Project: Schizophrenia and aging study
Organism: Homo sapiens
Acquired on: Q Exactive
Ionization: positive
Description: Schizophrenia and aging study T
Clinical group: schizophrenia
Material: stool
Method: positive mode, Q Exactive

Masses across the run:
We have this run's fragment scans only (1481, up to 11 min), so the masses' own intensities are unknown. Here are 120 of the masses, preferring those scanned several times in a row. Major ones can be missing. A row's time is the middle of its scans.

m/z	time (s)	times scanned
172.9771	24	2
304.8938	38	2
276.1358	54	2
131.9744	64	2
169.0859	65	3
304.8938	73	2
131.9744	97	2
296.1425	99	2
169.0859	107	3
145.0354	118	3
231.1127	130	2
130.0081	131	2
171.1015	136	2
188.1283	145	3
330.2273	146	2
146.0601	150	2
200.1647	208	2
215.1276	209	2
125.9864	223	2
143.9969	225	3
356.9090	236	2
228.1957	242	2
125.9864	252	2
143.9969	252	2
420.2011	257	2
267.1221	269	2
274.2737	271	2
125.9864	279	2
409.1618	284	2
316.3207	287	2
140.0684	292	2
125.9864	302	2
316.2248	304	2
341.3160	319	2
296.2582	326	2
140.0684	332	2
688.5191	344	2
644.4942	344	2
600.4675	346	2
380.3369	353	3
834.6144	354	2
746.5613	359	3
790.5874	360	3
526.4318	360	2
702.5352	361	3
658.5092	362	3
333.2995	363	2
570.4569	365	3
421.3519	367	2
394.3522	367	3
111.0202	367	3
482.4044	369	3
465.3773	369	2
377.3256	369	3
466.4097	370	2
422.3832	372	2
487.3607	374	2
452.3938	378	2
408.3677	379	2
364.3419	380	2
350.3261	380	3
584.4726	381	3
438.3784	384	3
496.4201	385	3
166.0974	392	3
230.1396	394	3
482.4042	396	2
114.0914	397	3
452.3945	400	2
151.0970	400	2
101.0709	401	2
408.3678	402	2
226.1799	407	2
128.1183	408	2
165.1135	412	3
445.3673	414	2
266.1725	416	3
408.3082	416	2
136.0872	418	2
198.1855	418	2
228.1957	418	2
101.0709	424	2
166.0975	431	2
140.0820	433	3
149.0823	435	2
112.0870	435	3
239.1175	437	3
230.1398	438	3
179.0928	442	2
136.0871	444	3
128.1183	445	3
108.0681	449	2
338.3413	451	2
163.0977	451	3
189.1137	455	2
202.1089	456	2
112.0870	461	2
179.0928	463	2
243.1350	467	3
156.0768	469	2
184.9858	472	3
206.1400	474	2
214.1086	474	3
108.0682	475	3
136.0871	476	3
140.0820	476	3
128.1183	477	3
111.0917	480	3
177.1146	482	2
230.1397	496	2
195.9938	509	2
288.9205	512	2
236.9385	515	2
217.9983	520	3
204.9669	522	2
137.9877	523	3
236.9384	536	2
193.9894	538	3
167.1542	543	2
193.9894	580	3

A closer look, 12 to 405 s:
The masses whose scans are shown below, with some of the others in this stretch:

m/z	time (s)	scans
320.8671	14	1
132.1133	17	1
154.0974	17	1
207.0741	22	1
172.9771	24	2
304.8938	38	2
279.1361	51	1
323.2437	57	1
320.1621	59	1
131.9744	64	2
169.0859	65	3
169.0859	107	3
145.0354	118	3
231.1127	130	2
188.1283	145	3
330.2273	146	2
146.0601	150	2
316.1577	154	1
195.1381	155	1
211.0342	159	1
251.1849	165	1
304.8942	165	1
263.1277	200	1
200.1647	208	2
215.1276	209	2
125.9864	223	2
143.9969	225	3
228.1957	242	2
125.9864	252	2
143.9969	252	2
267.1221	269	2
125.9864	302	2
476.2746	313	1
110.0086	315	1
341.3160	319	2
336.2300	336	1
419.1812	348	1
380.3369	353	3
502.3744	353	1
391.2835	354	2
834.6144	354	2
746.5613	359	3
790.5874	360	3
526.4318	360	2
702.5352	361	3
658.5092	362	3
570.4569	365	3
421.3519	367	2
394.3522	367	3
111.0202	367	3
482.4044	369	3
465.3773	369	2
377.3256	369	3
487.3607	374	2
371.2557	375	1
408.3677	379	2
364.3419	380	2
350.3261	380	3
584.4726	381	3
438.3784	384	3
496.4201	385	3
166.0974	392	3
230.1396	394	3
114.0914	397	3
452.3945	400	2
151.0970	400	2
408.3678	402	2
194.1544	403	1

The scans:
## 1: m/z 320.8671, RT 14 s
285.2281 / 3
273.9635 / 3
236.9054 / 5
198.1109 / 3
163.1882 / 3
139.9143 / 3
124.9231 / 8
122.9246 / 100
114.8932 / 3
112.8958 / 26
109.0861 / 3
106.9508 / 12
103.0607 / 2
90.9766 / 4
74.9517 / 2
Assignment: Reads as inorganic or metal-containing ion. This scan alone may not settle the call.

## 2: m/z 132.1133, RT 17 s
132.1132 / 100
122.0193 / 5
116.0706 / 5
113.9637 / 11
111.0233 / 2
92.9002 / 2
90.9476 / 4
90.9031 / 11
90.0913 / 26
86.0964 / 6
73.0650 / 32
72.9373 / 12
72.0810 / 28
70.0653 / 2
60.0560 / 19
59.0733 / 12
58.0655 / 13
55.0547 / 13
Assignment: Tentative composition C5H14N3O+.
Structure candidates for C5H13N3O [M+H]+, most likely first: N-carbamoylputrescine, NCCCCNC(N)=O 5% | 4-Guanidino-1-butanol, N=C(N)NCCCCO 5% | none of these 90%
Fragment ions: 55.0547 C4H7+ (loss of CH7N3O) | 58.0655 C3H8N+ (loss of C2H6N2O) | 70.0653 C4H8N+ (loss of CH6N2O) | 72.0810 C4H10N+ (loss of CH4N2O) | 73.0650 C4H9O+ (loss of CH5N3) | 90.0913 C4H12NO+ (loss of CH2N2) | 132.1132 precursor

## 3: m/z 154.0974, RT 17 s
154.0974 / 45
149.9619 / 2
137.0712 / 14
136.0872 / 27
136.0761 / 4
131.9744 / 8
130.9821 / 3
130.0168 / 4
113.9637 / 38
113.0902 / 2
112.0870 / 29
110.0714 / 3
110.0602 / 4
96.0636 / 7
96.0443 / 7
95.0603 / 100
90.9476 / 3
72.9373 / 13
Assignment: [M+H]+ of C7H11N3O, probably N-Acetylhistamine, CC(=O)NCCc1c[nH]cn1.
Structure candidates for C7H11N3O [M+H]+, most likely first: N-Acetylhistamine, CC(=O)NCCc1c[nH]cn1 88% | none of these 12%
Fragment ions: 95.0603 C5H7N2+ (*CCc1c[nH]cn1) | 96.0443 C5H6NO+ (loss of C2H6N2) | 112.0870 C5H10N3+ (loss of C2H2O) | 136.0872 C7H10N3+ (loss of H2O) | 137.0712 C7H9N2O+ (loss of NH3) | 154.0974 precursor

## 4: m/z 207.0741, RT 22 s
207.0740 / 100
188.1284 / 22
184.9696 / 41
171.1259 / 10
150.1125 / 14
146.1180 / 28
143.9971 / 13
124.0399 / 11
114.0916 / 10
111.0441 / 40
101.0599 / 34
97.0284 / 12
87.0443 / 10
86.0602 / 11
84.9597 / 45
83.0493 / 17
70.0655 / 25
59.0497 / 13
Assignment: Ion formula C8H12N2NaO3+; adduct and structure open. Another ion of the same compound would help confirm this.

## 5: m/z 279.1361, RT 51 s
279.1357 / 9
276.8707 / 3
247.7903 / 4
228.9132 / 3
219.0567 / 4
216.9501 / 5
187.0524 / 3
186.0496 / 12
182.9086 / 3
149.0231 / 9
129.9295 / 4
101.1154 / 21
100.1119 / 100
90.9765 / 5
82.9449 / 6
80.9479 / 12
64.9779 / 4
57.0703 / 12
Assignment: Small ions: 100.1119 C6H14N+, 57.0703 C4H9+.

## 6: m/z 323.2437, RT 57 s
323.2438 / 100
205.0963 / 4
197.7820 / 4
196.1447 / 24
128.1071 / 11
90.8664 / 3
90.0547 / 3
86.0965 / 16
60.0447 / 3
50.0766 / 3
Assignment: Tentative formulas, best first: C17H31N4O2+ 0.54. Top candidate: [M+H]+ of C17H30N4O2. Assuming C17H31N4O2+: fragment formulas: 196.1447 C10H18N3O+, 128.1071 C7H14NO+, 90.0547 C3H8NO2+, 86.0965 C5H12N+, 60.0447 C2H6NO+.

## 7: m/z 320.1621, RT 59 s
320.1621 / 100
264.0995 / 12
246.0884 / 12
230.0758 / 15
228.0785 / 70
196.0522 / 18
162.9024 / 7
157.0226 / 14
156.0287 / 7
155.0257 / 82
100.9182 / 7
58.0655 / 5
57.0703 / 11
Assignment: Losses from the precursor: C4H8 to 264.0995. Small ions: 58.0655 C3H8N+, 57.0703 C4H9+.

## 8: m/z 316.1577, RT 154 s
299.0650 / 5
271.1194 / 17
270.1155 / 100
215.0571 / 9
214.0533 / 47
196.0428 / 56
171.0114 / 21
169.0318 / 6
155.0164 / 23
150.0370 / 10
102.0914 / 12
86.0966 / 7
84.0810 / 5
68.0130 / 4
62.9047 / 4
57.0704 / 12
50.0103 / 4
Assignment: Tentative composition C15H26NO4S+.
Fragment ions: 57.0704 C4H9+ | 68.0130 C3H2NO+ | 84.0810 C5H10N+ | 86.0966 C5H12N+ | 102.0914 C5H12NO+ | 150.0370 C8H8NS+ | 155.0164 C7H7O2S+ | 169.0318 C8H9O2S+ | 171.0114 C7H7O3S+ | 214.0533 C9H12NO3S+ | 270.1155 C13H20NO3S+ (loss of C2H6O)

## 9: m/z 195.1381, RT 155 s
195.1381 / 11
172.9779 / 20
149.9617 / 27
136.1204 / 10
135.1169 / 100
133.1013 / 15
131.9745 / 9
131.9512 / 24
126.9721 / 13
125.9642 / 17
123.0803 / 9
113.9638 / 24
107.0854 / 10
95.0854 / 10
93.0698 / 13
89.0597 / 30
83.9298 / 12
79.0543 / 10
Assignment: Ion C12H19O2+, likely [M+H]+ of C12H18O2; structure open.
Fragment ions: 79.0543 C6H7+ | 93.0698 C7H9+ | 95.0854 C7H11+ | 107.0854 C8H11+ (loss of C4H8O2) | 123.0803 C8H11O+ (loss of C4H8O) | 133.1013 C10H13+ (loss of C2H6O2) | 135.1169 C10H15+ (loss of C2H4O2) | 195.1381 precursor

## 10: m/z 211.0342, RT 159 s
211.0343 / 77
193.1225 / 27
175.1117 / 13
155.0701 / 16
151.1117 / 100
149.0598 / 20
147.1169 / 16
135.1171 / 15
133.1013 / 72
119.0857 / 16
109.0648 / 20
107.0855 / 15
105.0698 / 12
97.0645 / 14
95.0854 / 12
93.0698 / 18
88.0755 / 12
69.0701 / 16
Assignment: Unassigned.

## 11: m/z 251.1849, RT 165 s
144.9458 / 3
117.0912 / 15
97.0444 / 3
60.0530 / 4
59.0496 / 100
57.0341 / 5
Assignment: [M+H]+ of C12H26O5; best candidate, uncertain: Tetrapropylene glycol, CC(O)COC(C)COC(C)COC(C)CO.
Structure candidates for C12H26O5 [M+H]+, most likely first: Tetrapropylene glycol, CC(O)COC(C)COC(C)COC(C)CO 53% | CC(O)COCC(C)OC(C)COCC(C)O 7% | 1-[2-[2-(2-hydroxypropoxy)propoxy]propoxy]propan-2-ol, CC(O)COCC(C)OCC(C)OCC(C)O 6% | 3-[3-[3-(3-hydroxypropoxy)propoxy]propoxy]propan-1-ol, OCCCOCCCOCCCOCCCO 4% | none of these 30%
Fragment ions: 57.0341 C3H5O+ | 59.0496 C3H7O+ | 117.0912 C6H13O2+

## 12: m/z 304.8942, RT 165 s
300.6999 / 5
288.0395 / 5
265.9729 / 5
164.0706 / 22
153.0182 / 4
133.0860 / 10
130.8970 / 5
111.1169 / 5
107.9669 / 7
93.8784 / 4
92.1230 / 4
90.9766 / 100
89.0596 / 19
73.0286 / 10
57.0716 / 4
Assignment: Small ions: 89.0596 C4H9O2+, 73.0286 C3H5O2+. Commonly read as 89.0596 (polyethylene glycol unit), though other structures fit.

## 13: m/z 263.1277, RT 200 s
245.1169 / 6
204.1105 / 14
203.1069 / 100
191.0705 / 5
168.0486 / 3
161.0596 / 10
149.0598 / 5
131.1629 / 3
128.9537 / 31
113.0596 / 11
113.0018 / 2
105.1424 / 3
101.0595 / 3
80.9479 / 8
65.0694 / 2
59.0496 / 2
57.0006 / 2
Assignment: Ion C15H19O4+, likely [M+H]+ of C15H18O4; structure open.
Fragment ions: 113.0596 C6H9O2+ | 149.0598 C9H9O2+ | 161.0596 C10H9O2+ | 191.0705 C11H11O3+ (loss of C4H8O) | 203.1069 C13H15O2+ (loss of C2H4O2) | 245.1169 C15H17O3+ (loss of H2O)

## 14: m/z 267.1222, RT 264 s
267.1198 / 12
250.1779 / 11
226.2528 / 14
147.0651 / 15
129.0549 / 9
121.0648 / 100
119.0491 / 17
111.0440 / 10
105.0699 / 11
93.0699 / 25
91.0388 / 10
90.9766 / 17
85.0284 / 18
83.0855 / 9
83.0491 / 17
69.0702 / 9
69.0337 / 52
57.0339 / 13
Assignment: Ion C14H19O5+, likely [M+H]+ of C14H18O5; structure open.
Fragment ions: 57.0339 C3H5O+ | 69.0337 C4H5O+ | 69.0702 C5H9+ | 83.0491 C5H7O+ | 83.0855 C6H11+ | 85.0284 C4H5O2+ | 91.0388 C3H7O3+ | 93.0699 C7H9+ | 105.0699 C8H9+ | 111.0440 C6H7O2+ | 119.0491 C8H7O+ | 121.0648 C8H9O+ | 129.0549 C6H9O3+ | 147.0651 C6H11O4+ | 267.1198 precursor

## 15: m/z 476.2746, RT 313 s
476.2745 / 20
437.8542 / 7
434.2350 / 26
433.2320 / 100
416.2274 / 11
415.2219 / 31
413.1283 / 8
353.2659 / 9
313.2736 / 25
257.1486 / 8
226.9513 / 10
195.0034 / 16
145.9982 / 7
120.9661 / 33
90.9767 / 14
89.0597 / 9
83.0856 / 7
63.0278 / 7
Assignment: A weak lead: LPE 16:0, C21H44NO7P, [M+Na]+. This scan alone may not settle the call.
Fragment ions: 83.0856 C6H11+ | 89.0597 C4H9O2+ | 145.9982 C2H6NNaO3P+ | 195.0034 C3H9NaO6P+ | 313.2736 C19H37O3+ | 353.2659 C19H38NaO4+ | 415.2219 C19H37NaO6P+ (loss of C2H7NO) | 433.2320 C19H39NaO7P+ (loss of C2H5N) | 476.2745 precursor

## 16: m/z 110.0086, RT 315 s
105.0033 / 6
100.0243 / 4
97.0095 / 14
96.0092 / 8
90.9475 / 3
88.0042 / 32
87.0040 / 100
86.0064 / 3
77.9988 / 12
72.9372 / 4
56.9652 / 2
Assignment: Reads as magnesium adduct ion (MgC3H4NO2+).

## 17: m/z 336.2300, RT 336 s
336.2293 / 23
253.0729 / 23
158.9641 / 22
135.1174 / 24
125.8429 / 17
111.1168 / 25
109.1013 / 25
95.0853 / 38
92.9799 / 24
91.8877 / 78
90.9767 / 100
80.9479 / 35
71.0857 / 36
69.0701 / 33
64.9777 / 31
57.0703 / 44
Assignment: Small ions: 111.1168 C8H15+, 109.1013 C8H13+, 95.0853 C7H11+, 71.0857 C5H11+, 69.0701 C5H9+, 57.0703 C4H9+.

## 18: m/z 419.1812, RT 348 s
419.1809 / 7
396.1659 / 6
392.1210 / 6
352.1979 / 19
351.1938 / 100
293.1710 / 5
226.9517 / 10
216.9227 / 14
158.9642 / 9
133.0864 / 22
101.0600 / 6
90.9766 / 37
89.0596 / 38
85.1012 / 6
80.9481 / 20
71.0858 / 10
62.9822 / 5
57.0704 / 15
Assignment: Small ions: 133.0864 C6H13O3+, 101.0600 C5H9O2+, 89.0596 C4H9O2+, 85.1012 C6H13+, 71.0858 C5H11+. Commonly read as 133.0864 (polyethylene glycol unit), 89.0596 (polyethylene glycol unit), though other structures fit.

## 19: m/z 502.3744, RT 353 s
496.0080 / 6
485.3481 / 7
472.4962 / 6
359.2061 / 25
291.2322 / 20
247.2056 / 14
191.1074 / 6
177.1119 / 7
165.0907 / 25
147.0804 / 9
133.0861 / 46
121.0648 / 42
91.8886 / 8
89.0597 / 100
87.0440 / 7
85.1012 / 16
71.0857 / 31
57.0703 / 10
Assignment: Ion C27H52NO7+, likely [M+NH4]+ of C27H48O7; structure open.
Structure candidates for C27H48O7 [M+NH4]+, most likely first: CCCCCCC(C)(C)c1ccc(OCCOCCOCCOCCOCCOCCO)cc1 21% | CCCCCCCCCc1ccc(OCCOCCOCCOCCOCCOCCO)cc1 14% | none of these 65%
Fragment ions: 57.0703 C4H9+ | 71.0857 C5H11+ | 85.1012 C6H13+ | 87.0440 C4H7O2+ | 121.0648 C8H9O+ | 147.0804 C10H11O+ | 165.0907 C10H13O2+ | 191.1074 C12H15O2+ | 247.2056 C17H27O+ | 359.2061 C18H31O7+ | 485.3481 C27H49O7+ (loss of NH3)

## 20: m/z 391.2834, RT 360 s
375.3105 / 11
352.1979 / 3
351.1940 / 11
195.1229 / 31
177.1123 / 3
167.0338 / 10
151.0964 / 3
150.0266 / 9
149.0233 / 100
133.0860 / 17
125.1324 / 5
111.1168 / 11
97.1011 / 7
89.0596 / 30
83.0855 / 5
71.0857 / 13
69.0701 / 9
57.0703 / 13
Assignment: Tentative composition C24H39O4+.
Fragment ions: 57.0703 C4H9+ | 69.0701 C5H9+ | 71.0857 C5H11+ | 83.0855 C6H11+ | 97.1011 C7H13+ | 111.1168 C8H15+ | 125.1324 C9H17+ | 149.0233 C8H5O3+ | 167.0338 C8H7O4+

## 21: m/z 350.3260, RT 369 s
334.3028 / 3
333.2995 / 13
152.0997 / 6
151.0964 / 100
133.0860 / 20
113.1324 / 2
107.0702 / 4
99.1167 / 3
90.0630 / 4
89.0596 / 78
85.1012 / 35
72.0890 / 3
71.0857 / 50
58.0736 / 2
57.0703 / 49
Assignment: Tentatively 2-[2-(2-tridecoxyethoxy)ethoxy]ethanol, CCCCCCCCCCCCCOCCOCCOCCO or a related isomer (C19H40O4, [M+NH4]+). Class: Organooxygen compounds.
Fragment ions: 57.0703 C4H9+ | 71.0857 C5H11+ | 85.1012 C6H13+ | 107.0702 C4H11O3+ | 151.0964 C6H15O4+ | 333.2995 C19H41O4+ (loss of NH3)

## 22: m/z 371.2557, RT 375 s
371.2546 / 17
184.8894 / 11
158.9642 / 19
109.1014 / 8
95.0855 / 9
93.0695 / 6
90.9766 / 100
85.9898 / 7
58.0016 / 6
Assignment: Appears at about the same time as scan 21, and together they fit one molecule, C19H40O4, as [M+NH4]+ there and [M+K]+ here. Going by this scan only: Ion formula C22H36NaO3+; adduct and structure open. Another ion of the same compound would help confirm this. Some main peaks are unassigned, so the spectrum may be mixed.

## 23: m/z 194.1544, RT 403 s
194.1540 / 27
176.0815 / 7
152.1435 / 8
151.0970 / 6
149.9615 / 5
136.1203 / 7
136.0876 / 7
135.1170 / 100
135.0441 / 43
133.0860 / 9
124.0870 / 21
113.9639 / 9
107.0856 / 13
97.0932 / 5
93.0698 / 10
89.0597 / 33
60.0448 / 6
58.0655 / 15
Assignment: Ion C12H20NO+, likely [M+H]+ of C12H19NO; structure open. This scan alone may not settle the call.
Fragment ions: 58.0655 C3H8N+ | 60.0448 C2H6NO+ | 93.0698 C7H9+ | 107.0856 C8H11+ (loss of C4H9NO) | 135.1170 C10H15+ (loss of C2H5NO) | 152.1435 C10H18N+ (loss of C2H2O) | 194.1540 precursor

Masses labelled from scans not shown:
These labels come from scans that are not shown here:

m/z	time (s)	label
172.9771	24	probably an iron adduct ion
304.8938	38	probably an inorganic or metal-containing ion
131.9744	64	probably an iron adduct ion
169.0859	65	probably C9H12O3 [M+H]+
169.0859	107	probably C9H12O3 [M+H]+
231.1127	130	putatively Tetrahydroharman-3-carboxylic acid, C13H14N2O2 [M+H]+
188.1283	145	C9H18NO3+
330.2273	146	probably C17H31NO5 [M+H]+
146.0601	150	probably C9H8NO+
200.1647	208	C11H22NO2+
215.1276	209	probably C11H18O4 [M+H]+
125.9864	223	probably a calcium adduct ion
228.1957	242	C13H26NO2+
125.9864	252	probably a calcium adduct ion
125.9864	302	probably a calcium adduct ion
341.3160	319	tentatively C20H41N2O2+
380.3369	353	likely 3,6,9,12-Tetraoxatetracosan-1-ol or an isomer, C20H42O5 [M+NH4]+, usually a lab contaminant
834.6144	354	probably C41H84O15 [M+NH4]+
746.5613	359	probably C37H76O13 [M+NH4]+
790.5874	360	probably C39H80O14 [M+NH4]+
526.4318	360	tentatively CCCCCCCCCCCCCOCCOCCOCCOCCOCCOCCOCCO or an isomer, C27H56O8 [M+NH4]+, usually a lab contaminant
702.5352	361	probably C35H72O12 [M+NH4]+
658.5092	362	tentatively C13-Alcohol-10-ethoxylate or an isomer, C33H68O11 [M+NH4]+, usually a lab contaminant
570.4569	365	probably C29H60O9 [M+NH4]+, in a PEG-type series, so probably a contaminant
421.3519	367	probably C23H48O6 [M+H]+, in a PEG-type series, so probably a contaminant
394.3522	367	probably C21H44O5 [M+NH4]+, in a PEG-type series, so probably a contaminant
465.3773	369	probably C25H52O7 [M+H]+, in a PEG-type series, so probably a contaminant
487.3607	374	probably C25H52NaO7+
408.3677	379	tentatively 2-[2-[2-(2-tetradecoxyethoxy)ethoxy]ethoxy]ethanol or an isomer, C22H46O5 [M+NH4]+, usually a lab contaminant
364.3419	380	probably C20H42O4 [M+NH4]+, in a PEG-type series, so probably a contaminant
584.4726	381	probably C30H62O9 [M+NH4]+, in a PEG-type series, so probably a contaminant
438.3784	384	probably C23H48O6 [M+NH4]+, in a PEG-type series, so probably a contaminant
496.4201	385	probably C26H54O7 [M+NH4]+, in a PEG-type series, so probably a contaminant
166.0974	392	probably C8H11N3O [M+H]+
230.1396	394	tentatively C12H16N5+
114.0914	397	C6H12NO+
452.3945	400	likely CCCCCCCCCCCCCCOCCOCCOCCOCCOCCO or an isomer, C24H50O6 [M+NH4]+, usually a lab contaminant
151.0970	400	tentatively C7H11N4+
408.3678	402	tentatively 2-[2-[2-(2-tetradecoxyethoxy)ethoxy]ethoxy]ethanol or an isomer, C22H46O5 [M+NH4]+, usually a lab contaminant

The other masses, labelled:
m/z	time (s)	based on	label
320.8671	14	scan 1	probably an inorganic or metal-containing ion
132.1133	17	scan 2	tentatively C5H14N3O+
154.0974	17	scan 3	likely N-Acetylhistamine, C7H11N3O [M+H]+
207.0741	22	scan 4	probably C8H12N2NaO3+
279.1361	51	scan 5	unlabelled
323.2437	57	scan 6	unlabelled
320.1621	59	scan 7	unlabelled
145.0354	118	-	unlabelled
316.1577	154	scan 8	tentatively C15H26NO4S+
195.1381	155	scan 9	probably C12H18O2 [M+H]+
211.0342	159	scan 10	unlabelled
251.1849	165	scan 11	tentatively Tetrapropylene glycol, C12H26O5 [M+H]+, usually a lab contaminant
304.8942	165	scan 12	unlabelled
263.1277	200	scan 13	probably C15H18O4 [M+H]+
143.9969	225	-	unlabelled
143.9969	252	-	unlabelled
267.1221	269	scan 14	probably C14H18O5 [M+H]+
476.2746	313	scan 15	tentatively LPE 16:0, C21H44NO7P [M+Na]+
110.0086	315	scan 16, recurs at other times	probably a magnesium adduct ion (perhaps background, or a peak's tail)
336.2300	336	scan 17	unlabelled
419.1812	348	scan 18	unlabelled
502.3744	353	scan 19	probably C27H48O7 [M+NH4]+
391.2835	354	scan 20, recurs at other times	tentatively C24H39O4+ (perhaps background, or a peak's tail)
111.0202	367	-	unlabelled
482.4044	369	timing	probably [M+NH4]+ of the molecule that gives 465.3773 (C25H52O7), in a PEG-type series, so probably a contaminant
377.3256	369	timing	probably [M+H]+ of the molecule that gives 394.3522 (C21H44O5), in a PEG-type series, so probably a contaminant
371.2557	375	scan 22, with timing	probably C22H36NaO3+ (the spectrum may be mixed), though it may just be [M+K]+ of the molecule that gives 350.3261 (tentatively 2-[2-(2-tridecoxyethoxy)ethoxy]ethanol or an isomer), usually a lab contaminant
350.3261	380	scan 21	tentatively 2-[2-(2-tridecoxyethoxy)ethoxy]ethanol or an isomer, C19H40O4 [M+NH4]+, usually a lab contaminant
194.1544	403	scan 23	probably C12H19NO [M+H]+

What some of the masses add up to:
- At 367 s, 2 masses probably come from one molecule, C21H44O5, in a PEG-type series, so probably a contaminant: 394.3522 [M+NH4]+ and 377.3256 [M+H]+.
- At 369 s, 2 masses probably come from one molecule, C25H52O7, in a PEG-type series, so probably a contaminant: 465.3773 [M+H]+ and 482.4044 [M+NH4]+.